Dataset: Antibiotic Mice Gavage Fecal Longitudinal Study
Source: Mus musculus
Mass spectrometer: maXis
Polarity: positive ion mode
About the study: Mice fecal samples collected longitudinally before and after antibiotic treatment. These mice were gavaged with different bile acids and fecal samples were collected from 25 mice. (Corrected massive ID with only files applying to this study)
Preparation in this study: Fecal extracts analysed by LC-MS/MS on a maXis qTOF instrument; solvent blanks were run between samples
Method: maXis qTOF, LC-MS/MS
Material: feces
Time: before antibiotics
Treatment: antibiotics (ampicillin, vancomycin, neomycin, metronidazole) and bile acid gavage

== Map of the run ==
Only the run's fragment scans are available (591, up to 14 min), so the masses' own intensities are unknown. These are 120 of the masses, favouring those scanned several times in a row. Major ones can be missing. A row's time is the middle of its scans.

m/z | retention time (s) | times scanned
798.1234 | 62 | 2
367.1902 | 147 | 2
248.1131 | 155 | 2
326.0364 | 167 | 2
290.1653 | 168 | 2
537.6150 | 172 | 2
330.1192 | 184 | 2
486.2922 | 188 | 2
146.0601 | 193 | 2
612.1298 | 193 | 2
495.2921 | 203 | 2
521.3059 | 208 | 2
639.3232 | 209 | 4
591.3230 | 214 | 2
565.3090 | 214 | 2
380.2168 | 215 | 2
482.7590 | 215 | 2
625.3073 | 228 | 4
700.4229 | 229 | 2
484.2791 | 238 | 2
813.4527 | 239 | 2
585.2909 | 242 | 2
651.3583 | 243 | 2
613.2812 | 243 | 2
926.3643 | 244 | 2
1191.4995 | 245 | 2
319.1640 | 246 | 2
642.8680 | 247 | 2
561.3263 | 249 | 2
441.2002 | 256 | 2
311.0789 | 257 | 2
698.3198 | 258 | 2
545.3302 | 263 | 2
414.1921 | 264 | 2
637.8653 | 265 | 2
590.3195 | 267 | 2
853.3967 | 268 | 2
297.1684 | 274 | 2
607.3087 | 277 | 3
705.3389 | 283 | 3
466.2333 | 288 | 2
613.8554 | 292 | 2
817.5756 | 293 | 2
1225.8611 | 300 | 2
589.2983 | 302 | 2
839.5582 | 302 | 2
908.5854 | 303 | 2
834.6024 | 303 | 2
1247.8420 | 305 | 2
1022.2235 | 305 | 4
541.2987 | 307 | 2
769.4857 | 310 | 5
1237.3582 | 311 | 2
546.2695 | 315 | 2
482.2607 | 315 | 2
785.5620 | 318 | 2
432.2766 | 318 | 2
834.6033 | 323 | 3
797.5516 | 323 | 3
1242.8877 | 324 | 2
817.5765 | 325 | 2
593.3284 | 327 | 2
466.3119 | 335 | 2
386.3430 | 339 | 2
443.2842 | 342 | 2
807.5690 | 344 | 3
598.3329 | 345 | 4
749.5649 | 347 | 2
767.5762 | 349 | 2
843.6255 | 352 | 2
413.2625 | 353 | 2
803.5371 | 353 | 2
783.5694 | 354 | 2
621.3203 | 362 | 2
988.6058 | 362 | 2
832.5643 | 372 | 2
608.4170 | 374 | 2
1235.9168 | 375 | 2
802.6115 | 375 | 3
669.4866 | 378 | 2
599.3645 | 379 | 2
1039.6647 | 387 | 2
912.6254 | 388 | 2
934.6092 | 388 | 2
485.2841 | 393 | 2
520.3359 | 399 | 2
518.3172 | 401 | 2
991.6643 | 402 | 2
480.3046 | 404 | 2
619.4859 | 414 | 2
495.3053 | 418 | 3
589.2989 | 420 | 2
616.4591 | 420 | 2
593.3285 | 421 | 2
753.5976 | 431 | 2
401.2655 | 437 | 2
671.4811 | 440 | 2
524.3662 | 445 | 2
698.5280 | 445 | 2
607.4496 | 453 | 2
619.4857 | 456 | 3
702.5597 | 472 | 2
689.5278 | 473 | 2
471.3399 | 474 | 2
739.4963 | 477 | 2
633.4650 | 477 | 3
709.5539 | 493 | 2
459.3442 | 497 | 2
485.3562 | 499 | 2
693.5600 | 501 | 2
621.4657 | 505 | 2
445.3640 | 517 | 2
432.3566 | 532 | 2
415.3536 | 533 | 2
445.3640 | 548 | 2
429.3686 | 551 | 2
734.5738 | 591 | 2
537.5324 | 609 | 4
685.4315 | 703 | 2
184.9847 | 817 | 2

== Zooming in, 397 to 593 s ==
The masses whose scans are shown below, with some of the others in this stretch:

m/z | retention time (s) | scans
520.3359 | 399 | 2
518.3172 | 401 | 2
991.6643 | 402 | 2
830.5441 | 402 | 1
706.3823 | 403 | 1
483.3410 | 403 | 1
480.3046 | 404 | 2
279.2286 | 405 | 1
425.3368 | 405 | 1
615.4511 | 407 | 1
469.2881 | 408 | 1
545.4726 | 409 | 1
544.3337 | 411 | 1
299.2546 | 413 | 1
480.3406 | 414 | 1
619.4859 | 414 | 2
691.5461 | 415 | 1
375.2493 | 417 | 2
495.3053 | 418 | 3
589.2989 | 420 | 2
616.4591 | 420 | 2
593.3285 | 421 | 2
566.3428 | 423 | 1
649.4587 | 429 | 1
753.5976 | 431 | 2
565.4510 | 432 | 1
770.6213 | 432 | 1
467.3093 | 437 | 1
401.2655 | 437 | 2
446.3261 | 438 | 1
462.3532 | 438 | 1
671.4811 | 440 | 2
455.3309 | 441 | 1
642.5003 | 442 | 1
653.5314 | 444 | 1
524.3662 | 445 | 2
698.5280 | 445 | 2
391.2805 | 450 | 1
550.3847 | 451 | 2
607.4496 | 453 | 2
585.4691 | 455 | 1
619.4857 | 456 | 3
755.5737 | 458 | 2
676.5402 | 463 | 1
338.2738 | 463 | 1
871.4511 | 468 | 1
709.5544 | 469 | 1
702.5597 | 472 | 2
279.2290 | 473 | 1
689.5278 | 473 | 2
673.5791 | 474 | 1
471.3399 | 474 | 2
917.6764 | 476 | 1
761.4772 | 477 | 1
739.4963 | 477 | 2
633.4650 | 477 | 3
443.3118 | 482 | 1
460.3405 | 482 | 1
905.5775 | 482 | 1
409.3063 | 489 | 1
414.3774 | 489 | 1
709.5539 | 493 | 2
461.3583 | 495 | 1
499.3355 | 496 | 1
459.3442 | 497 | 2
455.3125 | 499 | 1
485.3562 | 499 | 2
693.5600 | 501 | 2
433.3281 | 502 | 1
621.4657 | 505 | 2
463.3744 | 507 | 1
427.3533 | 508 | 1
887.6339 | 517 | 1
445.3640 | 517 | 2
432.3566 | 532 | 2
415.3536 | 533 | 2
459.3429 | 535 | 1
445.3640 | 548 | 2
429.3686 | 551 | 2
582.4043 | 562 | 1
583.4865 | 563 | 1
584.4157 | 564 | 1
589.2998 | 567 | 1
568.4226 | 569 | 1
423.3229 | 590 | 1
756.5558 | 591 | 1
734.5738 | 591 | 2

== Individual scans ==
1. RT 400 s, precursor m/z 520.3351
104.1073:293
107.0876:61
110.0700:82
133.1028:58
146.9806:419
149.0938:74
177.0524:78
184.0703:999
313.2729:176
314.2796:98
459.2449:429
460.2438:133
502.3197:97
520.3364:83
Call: Ion formula C26H51NO7P+; adduct and structure open.

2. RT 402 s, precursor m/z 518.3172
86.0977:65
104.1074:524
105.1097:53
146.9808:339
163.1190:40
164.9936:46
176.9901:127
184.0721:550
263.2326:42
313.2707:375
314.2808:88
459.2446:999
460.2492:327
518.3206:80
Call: [M+Na]+ of C24H50NO7P. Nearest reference: LPC 16:0; the fit is partial. (lysophosphatidylcholine).
Annotated peaks:
  m/z 518.3206 C24H50NNaO7P+ precursor
  m/z 459.2446 C21H41NaO7P+
  m/z 313.2707 C19H37O3+
  m/z 146.9808 C2H5NaO4P+
  m/z 104.1074 C5H14NO+
  m/z 86.0977 C5H12N+

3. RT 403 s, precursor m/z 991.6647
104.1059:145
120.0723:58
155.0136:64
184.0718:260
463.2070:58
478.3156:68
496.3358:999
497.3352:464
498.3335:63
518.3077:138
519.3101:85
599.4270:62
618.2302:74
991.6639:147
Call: Comes out with scan 2, and together they fit one molecule, C24H50NO7P, as [M+Na]+ there and [2M+H]+ here. The ion is then C48H101N2O14P2+.
Annotated peaks:
  m/z 991.6639 C48H101N2O14P2+ precursor
  m/z 184.0718 C5H15NO4P+
  m/z 104.1059 C5H14NO+

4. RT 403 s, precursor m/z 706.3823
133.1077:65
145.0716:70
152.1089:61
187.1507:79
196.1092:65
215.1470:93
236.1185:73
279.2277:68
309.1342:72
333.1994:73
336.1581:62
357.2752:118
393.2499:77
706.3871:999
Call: Level 4: C41H48FN7O3 | [M+H]+.
Annotated peaks:
  m/z 706.3871 C41H49FN7O3+ precursor
  m/z 393.2499 C25H33N2O2+
  m/z 187.1507 C11H20FO+
  m/z 152.1089 C6H15FNO2+
  m/z 145.0716 C4H9N4O2+
  m/z 133.1077 C4H13N4O+

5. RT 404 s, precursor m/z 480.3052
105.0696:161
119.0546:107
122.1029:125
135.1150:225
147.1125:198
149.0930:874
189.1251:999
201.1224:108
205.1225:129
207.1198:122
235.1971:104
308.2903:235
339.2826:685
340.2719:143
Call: Ion formula C23H47NO7P+; adduct and structure open. This scan alone may not settle the call.

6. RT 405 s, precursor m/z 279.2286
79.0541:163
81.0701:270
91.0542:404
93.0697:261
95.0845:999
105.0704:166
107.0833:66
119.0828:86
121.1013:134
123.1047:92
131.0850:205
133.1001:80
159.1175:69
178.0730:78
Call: Ion formula C18H31O2+; adduct and structure open. Likely class: Fatty Acyls.
Annotated peaks:
  m/z 133.1001 C10H13+
  m/z 131.0850 C10H11+
  m/z 121.1013 C9H13+
  m/z 105.0704 C8H9+
  m/z 95.0845 C7H11+
  m/z 93.0697 C7H9+
  m/z 91.0542 C7H7+
  m/z 81.0701 C6H9+
  m/z 79.0541 C6H7+

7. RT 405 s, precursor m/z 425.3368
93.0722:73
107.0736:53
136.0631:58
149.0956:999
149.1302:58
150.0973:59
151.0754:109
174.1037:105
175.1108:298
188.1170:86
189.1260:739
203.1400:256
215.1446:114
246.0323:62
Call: [M+H]+ of C29H44O2; a weak lead is alpha-Tocotrienol, CC(C)=CCCC(C)=CCCC(C)=CCCC1(C)CCc2c(C)c(O)c(C)c(C)c2O1 or something close to it. Likely class: Prenol lipids.
Annotated peaks:
  m/z 215.1446 C15H19O+
  m/z 189.1260 C13H17O+
  m/z 175.1108 C12H15O+
  m/z 151.0754 C9H11O2+
  m/z 149.0956 C10H13O+
Structure candidates for C29H44O2 [M+H]+, most likely first:
  alpha-Tocotrienol, CC(C)=CCCC(C)=CCCC(C)=CCCC1(C)CCc2c(C)c(O)c(C)c(C)c2O1: 0.42
  CC(=CCCC(C)=CCCC(C)=CCCC1(C)CCc2c(C)cc(C)c(C)c2O1)CO (in silico): 0.10
  not listed: 0.48

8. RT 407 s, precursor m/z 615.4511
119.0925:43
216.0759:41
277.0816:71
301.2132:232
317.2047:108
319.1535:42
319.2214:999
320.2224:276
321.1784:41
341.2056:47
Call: Ion formula C36H64NaO6+; adduct and structure open.
Annotated peaks:
  m/z 341.2056 C20H30NaO3+
  m/z 319.2214 C18H32NaO3+

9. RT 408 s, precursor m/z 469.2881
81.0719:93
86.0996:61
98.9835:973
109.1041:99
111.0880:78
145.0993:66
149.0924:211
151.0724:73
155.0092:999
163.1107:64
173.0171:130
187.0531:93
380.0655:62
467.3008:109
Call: No formula scored well. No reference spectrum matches.

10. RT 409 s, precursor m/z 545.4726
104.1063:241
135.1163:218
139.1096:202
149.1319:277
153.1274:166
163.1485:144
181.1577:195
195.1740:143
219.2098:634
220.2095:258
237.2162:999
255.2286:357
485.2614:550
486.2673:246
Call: Fragments with one fitting formula: 163.1485 C12H19+, 104.1063 C5H14NO+. Often a marker: 104.1063 (choline); isomers are possible. No formula scored well. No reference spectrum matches.

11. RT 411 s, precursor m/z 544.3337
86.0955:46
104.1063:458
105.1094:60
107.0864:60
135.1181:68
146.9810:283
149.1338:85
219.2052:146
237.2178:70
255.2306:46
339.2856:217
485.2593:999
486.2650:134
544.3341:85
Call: C26H52NNaO7P+; most likely C26H52NO7P as [M+Na]+. No structure assigned. Likely class: Glycerophospholipids.
Annotated peaks:
  m/z 544.3341 C26H52NNaO7P+ precursor
  m/z 485.2593 C23H43NaO7P+
  m/z 255.2306 C16H31O2+
  m/z 237.2178 C14H30NaO+
  m/z 149.1338 C11H17+
  m/z 146.9810 C2H5NaO4P+
  m/z 135.1181 C10H15+
  m/z 107.0864 C8H11+
  m/z 104.1063 C5H14NO+
  m/z 86.0955 C5H12N+

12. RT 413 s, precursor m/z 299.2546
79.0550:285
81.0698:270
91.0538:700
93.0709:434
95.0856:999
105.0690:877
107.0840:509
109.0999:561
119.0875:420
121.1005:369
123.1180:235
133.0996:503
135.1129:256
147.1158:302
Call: Formula candidates: C18H35O3+, score 0.69. If C18H35O3+: fragment formulas: 147.1158 C11H15+, 133.0996 C10H13+, 123.1180 C9H15+, 121.1005 C9H13+, 109.0999 C8H13+, 107.0840 C8H11+, 105.0690 C8H9+, 95.0856 C7H11+, 93.0709 C7H9+, 91.0538 C7H7+, 81.0698 C6H9+, 79.0550 C6H7+. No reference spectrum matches.

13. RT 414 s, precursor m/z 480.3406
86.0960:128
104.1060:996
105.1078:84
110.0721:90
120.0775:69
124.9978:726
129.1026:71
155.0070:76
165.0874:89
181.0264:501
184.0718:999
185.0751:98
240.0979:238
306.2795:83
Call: C24H51NO6P+; most likely C24H50NO6P as [M+H]+. No structure assigned. Likely class: Glycerophospholipids.
Annotated peaks:
  m/z 240.0979 C8H19NO5P+
  m/z 184.0718 C5H15NO4P+
  m/z 104.1060 C5H14NO+
  m/z 86.0960 C5H12N+

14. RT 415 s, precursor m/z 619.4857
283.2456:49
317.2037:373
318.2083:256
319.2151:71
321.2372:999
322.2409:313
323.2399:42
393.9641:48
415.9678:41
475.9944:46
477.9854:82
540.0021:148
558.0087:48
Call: Ion formula C36H68NaO6+; adduct and structure open. Some main peaks are unassigned, so the spectrum may be mixed.

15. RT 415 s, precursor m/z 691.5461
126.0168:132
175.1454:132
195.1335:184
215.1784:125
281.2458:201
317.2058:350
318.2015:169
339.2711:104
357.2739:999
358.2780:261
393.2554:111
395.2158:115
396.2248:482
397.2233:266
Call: No formula scored well. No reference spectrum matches.

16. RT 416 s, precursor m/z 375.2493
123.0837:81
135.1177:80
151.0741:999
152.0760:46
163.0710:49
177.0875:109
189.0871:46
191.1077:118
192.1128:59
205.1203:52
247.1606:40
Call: Tentatively CC(=CCCC1(C)CCc2cc(O)c(C)c(C)c2O1)CCCC(C)C(=O)O (C23H34O4, [M+H]+).
Annotated peaks:
  m/z 205.1203 C13H17O2+
  m/z 191.1077 C12H15O2+
  m/z 151.0741 C9H11O2+
  m/z 135.1177 C10H15+
Structure candidates for C23H34O4 [M+H]+, most likely first:
  CC(=CCCC1(C)CCc2cc(O)c(C)c(C)c2O1)CCCC(C)C(=O)O: 0.56
  not listed: 0.44

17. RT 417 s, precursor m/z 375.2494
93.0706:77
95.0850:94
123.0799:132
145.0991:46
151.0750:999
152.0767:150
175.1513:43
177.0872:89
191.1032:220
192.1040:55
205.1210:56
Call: Tentatively CC(=CCCC1(C)CCc2cc(O)c(C)c(C)c2O1)CCCC(C)C(=O)O (C23H34O4, [M+H]+).
Annotated peaks:
  m/z 205.1210 C13H17O2+
  m/z 151.0750 C9H11O2+
  m/z 123.0799 C8H11O+
  m/z 95.0850 C7H11+
  m/z 93.0706 C7H9+
Structure candidates for C23H34O4 [M+H]+, most likely first:
  CC(=CCCC1(C)CCc2cc(O)c(C)c(C)c2O1)CCCC(C)C(=O)O: 0.57
  not listed: 0.43

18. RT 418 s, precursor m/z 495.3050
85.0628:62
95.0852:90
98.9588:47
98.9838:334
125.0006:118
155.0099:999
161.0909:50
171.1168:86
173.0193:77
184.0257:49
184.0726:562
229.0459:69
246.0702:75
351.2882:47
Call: Fragments with one fitting formula: 171.1168 C13H15+, 161.0909 C6H13N2O3+. No formula scored well. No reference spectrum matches.

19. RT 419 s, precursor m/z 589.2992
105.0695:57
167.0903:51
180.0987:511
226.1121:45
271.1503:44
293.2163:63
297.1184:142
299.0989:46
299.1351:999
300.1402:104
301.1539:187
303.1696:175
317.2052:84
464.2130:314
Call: [M+H]+ of C33H40N4O6; a weak lead is C=CC1=C(C)C(Cc2[nH]c(Cc3[nH]c(C=C4NC(=O)C(C)=C4CC)c(C)c3CCC(=O)O)c(CCC(=O)O)c2C)NC1=O or something close to it. Likely class: Tetrapyrroles and derivatives.
Annotated peaks:
  m/z 464.2130 C26H30N3O5+
  m/z 317.2052 C15H29N2O5+
  m/z 303.1696 C17H23N2O3+
  m/z 301.1539 C17H21N2O3+
  m/z 299.1351 C12H19N4O5+
  m/z 299.0989 C11H15N4O6+
  m/z 297.1184 C12H17N4O5+
  m/z 293.2163 C12H29N4O4+
  m/z 271.1503 C21H19+
  m/z 180.0987 C5H14N3O4+
  m/z 167.0903 C6H15O5+
  m/z 105.0695 C8H9+

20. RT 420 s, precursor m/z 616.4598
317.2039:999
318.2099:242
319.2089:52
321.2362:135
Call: Ion formula probably C36H64NaO6+. What was isolated is the M+1 isotope of that ion.

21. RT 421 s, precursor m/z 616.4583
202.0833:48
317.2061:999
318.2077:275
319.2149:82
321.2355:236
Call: Ion formula probably C36H64NaO6+.

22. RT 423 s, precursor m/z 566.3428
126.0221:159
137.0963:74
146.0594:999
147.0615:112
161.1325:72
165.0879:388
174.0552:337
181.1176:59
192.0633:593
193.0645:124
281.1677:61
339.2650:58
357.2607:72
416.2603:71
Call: C34H48NO6+; most likely C34H47NO6 as [M+H]+. No structure assigned. This scan alone may not settle the call.
Annotated peaks:
  m/z 416.2603 C28H34NO2+
  m/z 339.2650 C24H35O+
  m/z 174.0552 C10H8NO2+
  m/z 161.1325 C12H17+
  m/z 146.0594 C9H8NO+
  m/z 137.0963 C9H13O+
Structure candidates for C34H47NO6 [M+H]+, most likely first:
  CC(CCC(=O)O)C1CCC2C3C(O)CC4CC(OC(=O)CC5C(=O)Nc6ccccc65)CCC4(C)C3CCC12C (in silico): 0.14
  CC(CCC(=O)O)C1CCC2C3CC(O)C4CC(OC(=O)CC5C(=O)Nc6ccccc65)CCC4(C)C3CCC12C (in silico): 0.04
  not listed: 0.82

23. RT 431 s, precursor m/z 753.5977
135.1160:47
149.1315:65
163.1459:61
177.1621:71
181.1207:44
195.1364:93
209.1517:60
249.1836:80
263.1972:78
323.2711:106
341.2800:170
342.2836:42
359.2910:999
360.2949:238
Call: Ion formula C48H81O6+; adduct and structure open. Likely class: Steroids and steroid derivatives.
Annotated peaks:
  m/z 359.2910 C24H39O2+
  m/z 341.2800 C24H37O+
  m/z 323.2711 C24H35+
  m/z 249.1836 C16H25O2+
  m/z 209.1517 C13H21O2+
  m/z 195.1364 C12H19O2+
  m/z 181.1207 C11H17O2+
  m/z 177.1621 C13H21+
  m/z 149.1315 C11H17+
  m/z 135.1160 C10H15+

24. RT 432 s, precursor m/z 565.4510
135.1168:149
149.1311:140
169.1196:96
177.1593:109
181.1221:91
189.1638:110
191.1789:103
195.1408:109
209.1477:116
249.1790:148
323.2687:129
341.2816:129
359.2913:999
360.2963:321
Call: Fragments with one fitting formula: 135.1168 C10H15+. No formula scored well. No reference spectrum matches.

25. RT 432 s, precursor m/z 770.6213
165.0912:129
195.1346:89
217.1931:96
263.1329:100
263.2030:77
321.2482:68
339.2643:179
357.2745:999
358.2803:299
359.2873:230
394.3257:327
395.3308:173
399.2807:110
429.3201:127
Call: Ion formula C48H84NO6+; adduct and structure open. Another ion of the same compound would help confirm this. Some main peaks are unassigned, so the spectrum may be mixed.

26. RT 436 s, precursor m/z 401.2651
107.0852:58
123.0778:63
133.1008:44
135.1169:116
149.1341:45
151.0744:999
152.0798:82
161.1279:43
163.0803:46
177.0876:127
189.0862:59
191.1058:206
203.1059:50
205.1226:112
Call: Tentatively 11'-carboxy-gamma-tocotrienol, CC(=CCCC1(C)CCc2cc(O)c(C)c(C)c2O1)CCC=C(C)CCC(=O)O (C25H36O4, [M+H]+). Likely class: Prenol lipids.
Annotated peaks:
  m/z 205.1226 C13H17O2+
  m/z 203.1059 C13H15O2+
  m/z 191.1058 C12H15O2+
  m/z 151.0744 C9H11O2+
  m/z 135.1169 C10H15+
  m/z 133.1008 C10H13+
  m/z 107.0852 C8H11+
Structure candidates for C25H36O4 [M+H]+, most likely first:
  11'-carboxy-gamma-tocotrienol, CC(=CCCC1(C)CCc2cc(O)c(C)c(C)c2O1)CCC=C(C)CCC(=O)O: 0.55
  not listed: 0.45

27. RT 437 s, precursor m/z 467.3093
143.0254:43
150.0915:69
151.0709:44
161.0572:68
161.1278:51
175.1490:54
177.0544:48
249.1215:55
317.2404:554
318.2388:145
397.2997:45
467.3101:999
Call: Ion formula C28H44NaO4+; adduct and structure open. Another ion of the same compound would help confirm this.

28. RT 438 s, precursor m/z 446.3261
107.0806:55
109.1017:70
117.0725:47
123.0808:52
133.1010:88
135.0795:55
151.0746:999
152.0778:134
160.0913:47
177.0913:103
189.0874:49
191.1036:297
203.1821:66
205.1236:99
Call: Ion formula probably C27H44NO4+.
Annotated peaks:
  m/z 205.1236 C13H17O2+
  m/z 177.0913 C11H13O2+
  m/z 151.0746 C9H11O2+
  m/z 135.0795 C9H11O+
  m/z 133.1010 C10H13+
  m/z 123.0808 C8H11O+
  m/z 109.1017 C8H13+

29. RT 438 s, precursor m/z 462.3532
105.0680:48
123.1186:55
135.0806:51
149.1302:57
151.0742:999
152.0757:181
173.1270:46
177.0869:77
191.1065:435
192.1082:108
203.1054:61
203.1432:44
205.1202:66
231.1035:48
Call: C28H48NO4+; most likely C28H44O4 as [M+NH4]+. No structure assigned. Likely class: Prenol lipids.
Annotated peaks:
  m/z 205.1202 C13H17O2+
  m/z 203.1432 C14H19O+
  m/z 203.1054 C13H15O2+
  m/z 191.1065 C12H15O2+
  m/z 151.0742 C9H11O2+
  m/z 135.0806 C9H11O+

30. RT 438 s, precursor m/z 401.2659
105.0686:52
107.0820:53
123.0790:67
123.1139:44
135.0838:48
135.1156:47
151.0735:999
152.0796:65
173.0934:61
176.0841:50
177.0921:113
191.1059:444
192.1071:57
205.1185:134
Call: Tentatively 11'-carboxy-gamma-tocotrienol, CC(=CCCC1(C)CCc2cc(O)c(C)c(C)c2O1)CCC=C(C)CCC(=O)O (C25H36O4, [M+H]+). Likely class: Prenol lipids.
Annotated peaks:
  m/z 191.1059 C12H15O2+
  m/z 177.0921 C11H13O2+
  m/z 151.0735 C9H11O2+
  m/z 135.1156 C10H15+
  m/z 123.0790 C8H11O+
  m/z 105.0686 C8H9+
Structure candidates for C25H36O4 [M+H]+, most likely first:
  11'-carboxy-gamma-tocotrienol, CC(=CCCC1(C)CCc2cc(O)c(C)c(C)c2O1)CCC=C(C)CCC(=O)O: 0.55
  not listed: 0.45

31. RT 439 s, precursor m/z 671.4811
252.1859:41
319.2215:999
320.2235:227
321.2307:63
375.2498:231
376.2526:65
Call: Ion formula probably C39H68NaO7+.
Annotated peaks:
  m/z 319.2215 C18H32NaO3+

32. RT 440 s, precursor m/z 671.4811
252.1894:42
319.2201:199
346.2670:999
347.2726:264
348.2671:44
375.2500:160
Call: Ion formula probably C39H68NaO7+.

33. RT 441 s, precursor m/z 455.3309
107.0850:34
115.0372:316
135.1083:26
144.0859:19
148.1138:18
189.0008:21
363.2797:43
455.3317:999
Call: Ion formula probably C24H48NaO6+.
Annotated peaks:
  m/z 455.3317 C24H48NaO6+ precursor
  m/z 107.0850 C8H11+

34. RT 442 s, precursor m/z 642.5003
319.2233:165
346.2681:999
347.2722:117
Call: Formula candidates: C35H68N3O7+, score 0.22. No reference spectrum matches.

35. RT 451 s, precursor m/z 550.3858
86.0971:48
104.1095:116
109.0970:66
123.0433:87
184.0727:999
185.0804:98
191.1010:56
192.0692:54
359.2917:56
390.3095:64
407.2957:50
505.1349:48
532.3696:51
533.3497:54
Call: [M+H]+ of LPC 20:1, C28H56NO7P.
Annotated peaks:
  m/z 390.3095 C21H45NO3P+
  m/z 185.0804 C9H13O4+
  m/z 184.0727 C5H15NO4P+
  m/z 123.0433 C7H7O2+
  m/z 86.0971 C5H12N+

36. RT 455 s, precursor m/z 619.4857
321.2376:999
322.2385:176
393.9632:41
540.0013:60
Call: Ion formula C36H68NaO6+; adduct and structure open.
Annotated peaks:
  m/z 321.2376 C18H34NaO3+

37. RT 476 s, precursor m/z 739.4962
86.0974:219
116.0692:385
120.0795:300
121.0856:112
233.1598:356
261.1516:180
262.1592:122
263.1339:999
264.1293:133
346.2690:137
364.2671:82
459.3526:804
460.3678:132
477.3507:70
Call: C42H67N4O7+; most likely C42H66N4O7 as [M+H]+. No structure assigned. Likely class: Carboxylic acids and derivatives.
Annotated peaks:
  m/z 460.3678 C31H46N3+
  m/z 459.3526 C23H47N4O5+
  m/z 364.2671 C18H38NO6+
  m/z 346.2690 C17H36N3O4+
  m/z 263.1339 C9H19N4O5+
  m/z 262.1592 C19H20N+
  m/z 233.1598 C9H21N4O3+
  m/z 120.0795 C8H10N+
  m/z 86.0974 C5H12N+

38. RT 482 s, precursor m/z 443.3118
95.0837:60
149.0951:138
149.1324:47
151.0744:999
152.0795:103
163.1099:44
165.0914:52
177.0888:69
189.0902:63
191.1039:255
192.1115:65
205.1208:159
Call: [M+H]+ of C28H42O4; a weak lead is CC(=CCCC1(C)CCc2c(C)c(O)cc(C)c2O1)CCC=C(C)CCCC(C)C(=O)O or something close to it. Likely class: Prenol lipids.
Annotated peaks:
  m/z 205.1208 C13H17O2+
  m/z 189.0902 C12H13O2+
  m/z 165.0914 C10H13O2+
  m/z 163.1099 C11H15O+
  m/z 151.0744 C9H11O2+
  m/z 149.1324 C11H17+
  m/z 149.0951 C10H13O+
  m/z 95.0837 C7H11+
Structure candidates for C28H42O4 [M+H]+, most likely first:
  CC(=CCCC1(C)CCc2c(C)c(O)cc(C)c2O1)CCC=C(C)CCCC(C)C(=O)O: 0.08
  COc1cc(C)c2c(c1)CCC(C)(CCC=C(C)CCC=C(C)CCCC(C)C(=O)O)O2: 0.08
  CC(=CCCC1(C)CCc2cc(O)c(C)c(C)c2O1)CCC=C(C)CCCC(C)C(=O)O (in silico): 0.07
  COC(=O)C(C)CCCC(C)=CCCC(C)=CCCC1(C)CCc2cc(O)cc(C)c2O1: 0.04
  not listed: 0.73

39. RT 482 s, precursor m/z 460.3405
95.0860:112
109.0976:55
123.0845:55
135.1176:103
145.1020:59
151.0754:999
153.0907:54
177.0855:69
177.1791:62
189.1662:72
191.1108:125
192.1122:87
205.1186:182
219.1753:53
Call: Comes out with scan 38, and together they fit one molecule, C28H42O4, as [M+H]+ there and [M+NH4]+ here. The ion is then C28H46NO4+.
Annotated peaks:
  m/z 219.1753 C15H23O+
  m/z 153.0907 C9H13O2+
  m/z 151.0754 C9H11O2+
  m/z 145.1020 C11H13+
  m/z 135.1176 C10H15+
  m/z 95.0860 C7H11+
Structure candidates for C28H42O4 [M+NH4]+, most likely first:
  atomaric acid, COc1cc(C)c(O)c(CC2(C)C(C)CCC3(C)C(CCC(=O)O)C(=C(C)C)CCC23)c1: 0.07
  COc1cc(C)c(O)c(CC=C(C)CC(O)C=C(C)CCC=C(C)C(O)CC=C(C)C)c1: 0.05
  not listed: 0.88

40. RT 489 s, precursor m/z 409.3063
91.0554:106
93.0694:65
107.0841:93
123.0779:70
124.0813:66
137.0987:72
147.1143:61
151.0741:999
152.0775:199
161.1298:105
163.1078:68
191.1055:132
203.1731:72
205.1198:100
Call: Ion formula probably C28H41O2+. This scan alone may not settle the call.
Annotated peaks:
  m/z 191.1055 C12H15O2+
  m/z 151.0741 C9H11O2+
  m/z 107.0841 C8H11+
  m/z 93.0694 C7H9+
  m/z 91.0554 C7H7+
Structure candidates for C28H42O3 [M+H-H2O]+, most likely first:
  13'-Hydroxy-gamma-tocotrienol, CC(=CCCC(C)=CCCC(C)=CCCC1(C)CCc2cc(O)c(C)c(C)c2O1)CO: 0.15
  not listed: 0.85

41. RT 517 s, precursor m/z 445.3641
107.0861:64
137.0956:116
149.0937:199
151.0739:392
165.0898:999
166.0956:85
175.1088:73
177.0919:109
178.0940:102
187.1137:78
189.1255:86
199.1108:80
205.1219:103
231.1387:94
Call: Ion formula C29H49O3+; adduct and structure open. Likely class: Prenol lipids.
Annotated peaks:
  m/z 231.1387 C15H19O2+
  m/z 205.1219 C13H17O2+
  m/z 199.1108 C14H15O+
  m/z 189.1255 C13H17O+
  m/z 177.0919 C11H13O2+
  m/z 165.0898 C10H13O2+
  m/z 151.0739 C9H11O2+
  m/z 137.0956 C9H13O+
  m/z 107.0861 C8H11+

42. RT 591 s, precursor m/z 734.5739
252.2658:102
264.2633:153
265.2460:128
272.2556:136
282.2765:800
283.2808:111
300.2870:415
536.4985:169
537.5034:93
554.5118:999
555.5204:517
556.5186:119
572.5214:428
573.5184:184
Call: C40H80NO10+; most likely C40H79NO10 as [M+H]+. No structure assigned. Likely class: Sphingolipids.
Annotated peaks:
  m/z 573.5184 C38H69O3+
  m/z 572.5214 C34H70NO5+
  m/z 554.5118 C34H68NO4+
  m/z 537.5034 C38H65O+
  m/z 536.4985 C34H66NO3+
  m/z 300.2870 C18H38NO2+
  m/z 282.2765 C18H36NO+
  m/z 272.2556 C16H34NO2+
  m/z 252.2658 C17H34N+

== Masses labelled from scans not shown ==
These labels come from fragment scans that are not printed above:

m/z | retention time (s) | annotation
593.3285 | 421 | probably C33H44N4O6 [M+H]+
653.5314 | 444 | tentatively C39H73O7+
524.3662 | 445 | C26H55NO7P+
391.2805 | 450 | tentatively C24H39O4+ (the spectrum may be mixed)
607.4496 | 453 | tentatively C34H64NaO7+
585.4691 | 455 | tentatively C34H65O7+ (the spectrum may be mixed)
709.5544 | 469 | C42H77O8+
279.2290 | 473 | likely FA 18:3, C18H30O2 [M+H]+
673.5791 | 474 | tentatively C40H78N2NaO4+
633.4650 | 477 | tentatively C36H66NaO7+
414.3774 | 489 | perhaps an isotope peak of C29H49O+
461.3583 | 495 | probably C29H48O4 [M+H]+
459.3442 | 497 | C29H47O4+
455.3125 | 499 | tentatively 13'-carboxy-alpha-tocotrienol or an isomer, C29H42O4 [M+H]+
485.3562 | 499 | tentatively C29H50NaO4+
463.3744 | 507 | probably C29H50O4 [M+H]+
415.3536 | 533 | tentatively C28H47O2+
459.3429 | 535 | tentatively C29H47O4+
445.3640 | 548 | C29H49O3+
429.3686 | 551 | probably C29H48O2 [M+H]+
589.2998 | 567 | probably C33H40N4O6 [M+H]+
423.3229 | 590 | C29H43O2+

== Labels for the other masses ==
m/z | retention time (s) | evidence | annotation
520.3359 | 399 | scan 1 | probably C26H51NO7P+
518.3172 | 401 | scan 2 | tentatively LPC 16:0 or an isomer, C24H50NO7P [M+Na]+
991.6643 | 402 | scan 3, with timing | probably [2M+H]+ of the molecule that gives 518.3172 (tentatively LPC 16:0 or an isomer)
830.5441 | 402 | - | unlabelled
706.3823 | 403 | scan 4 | probably C41H48FN7O3 [M+H]+
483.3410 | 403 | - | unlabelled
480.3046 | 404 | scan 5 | probably C23H47NO7P+
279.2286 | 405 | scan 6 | C18H31O2+
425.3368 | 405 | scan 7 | tentatively alpha-Tocotrienol or an isomer, C29H44O2 [M+H]+
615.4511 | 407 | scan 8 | C36H64NaO6+
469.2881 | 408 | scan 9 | unlabelled
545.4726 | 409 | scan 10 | unlabelled
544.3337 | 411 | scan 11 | probably C26H52NO7P [M+Na]+
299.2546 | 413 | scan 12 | unlabelled
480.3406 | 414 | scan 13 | probably C24H50NO6P [M+H]+
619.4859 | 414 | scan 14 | probably C36H68NaO6+ (the spectrum may be mixed)
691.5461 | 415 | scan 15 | unlabelled
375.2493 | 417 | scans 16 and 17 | tentatively CC(=CCCC1(C)CCc2cc(O)c(C)c(C)c2O1)CCCC(C)C(=O)O, C23H34O4 [M+H]+
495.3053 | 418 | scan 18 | unlabelled
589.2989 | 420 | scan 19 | tentatively C=CC1=C(C)C(Cc2[nH]c(Cc3[nH]c(C=C4NC(=O)C(C)=C4CC)c(C)c3CCC(=O)O)c(CCC(=O)O)c2C)NC1=O or an isomer, C33H40N4O6 [M+H]+
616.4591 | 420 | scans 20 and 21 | perhaps an isotope peak of C36H64NaO6+
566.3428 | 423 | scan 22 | probably C34H47NO6 [M+H]+
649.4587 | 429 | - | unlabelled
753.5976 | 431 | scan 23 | C48H81O6+
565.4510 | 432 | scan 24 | unlabelled
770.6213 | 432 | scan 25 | probably C48H84NO6+ (the spectrum may be mixed)
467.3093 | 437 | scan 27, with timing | probably [M+Na]+ of the molecule that gives 462.3532 (C28H44O4)
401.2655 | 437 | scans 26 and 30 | tentatively 11'-carboxy-gamma-tocotrienol, C25H36O4 [M+H]+
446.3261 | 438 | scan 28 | tentatively C27H44NO4+
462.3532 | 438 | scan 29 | probably C28H44O4 [M+NH4]+
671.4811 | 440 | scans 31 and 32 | tentatively C39H68NaO7+
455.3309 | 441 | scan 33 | tentatively C24H48NaO6+
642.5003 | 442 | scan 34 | unlabelled
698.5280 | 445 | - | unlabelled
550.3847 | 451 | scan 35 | LPC 20:1, C28H56NO7P [M+H]+
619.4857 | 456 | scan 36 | C36H68NaO6+
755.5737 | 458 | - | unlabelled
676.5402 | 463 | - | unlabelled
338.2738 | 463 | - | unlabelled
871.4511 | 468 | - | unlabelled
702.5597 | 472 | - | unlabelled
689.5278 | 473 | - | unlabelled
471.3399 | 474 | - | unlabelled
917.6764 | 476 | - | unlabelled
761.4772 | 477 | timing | probably [M+Na]+ of the molecule that gives 739.4963 (C42H66N4O7)
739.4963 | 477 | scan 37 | probably C42H66N4O7 [M+H]+
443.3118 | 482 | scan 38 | tentatively CC(=CCCC1(C)CCc2c(C)c(O)cc(C)c2O1)CCC=C(C)CCCC(C)C(=O)O or an isomer, C28H42O4 [M+H]+
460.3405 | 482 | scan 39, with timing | probably [M+NH4]+ of the molecule that gives 443.3118 (C28H42O4)
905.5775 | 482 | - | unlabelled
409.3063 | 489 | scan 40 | tentatively C28H41O2+
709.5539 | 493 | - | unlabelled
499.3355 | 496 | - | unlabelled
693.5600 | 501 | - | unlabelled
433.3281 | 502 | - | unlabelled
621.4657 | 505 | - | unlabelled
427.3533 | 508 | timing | probably [M+H-2H2O]+ of the molecule that gives 463.3744 (C29H50O4)
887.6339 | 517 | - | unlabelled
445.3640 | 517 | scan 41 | C29H49O3+
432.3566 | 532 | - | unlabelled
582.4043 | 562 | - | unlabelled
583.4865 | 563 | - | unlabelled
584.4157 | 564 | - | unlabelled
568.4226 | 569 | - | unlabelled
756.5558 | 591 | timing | probably [M+Na]+ of the molecule that gives 734.5738 (C40H79NO10)
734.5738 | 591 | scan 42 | probably C40H79NO10 [M+H]+

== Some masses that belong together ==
- At 401 s, 2 masses probably come from one molecule, tentatively LPC 16:0 or an isomer (C24H50NO7P): 518.3172 [M+Na]+ and 991.6643 [2M+H]+.
- At 438 s, 2 masses probably come from one molecule, C28H44O4: 462.3532 [M+NH4]+ and 467.3093 [M+Na]+.
- At 477 s, 2 masses probably come from one molecule, C42H66N4O7: 739.4963 [M+H]+ and 761.4772 [M+Na]+.
- At 482 s, 2 masses probably come from one molecule, tentatively CC(=CCCC1(C)CCc2c(C)c(O)cc(C)c2O1)CCC=C(C)CCCC(C)C(=O)O or an isomer (C28H42O4): 443.3118 [M+H]+ and 460.3405 [M+NH4]+.
- At 507 s, 2 masses probably come from one molecule, C29H50O4: 463.3744 [M+H]+ and 427.3533 [M+H-2H2O]+.
- At 591 s, 2 masses probably come from one molecule, C40H79NO10: 734.5738 [M+H]+ and 756.5558 [M+Na]+.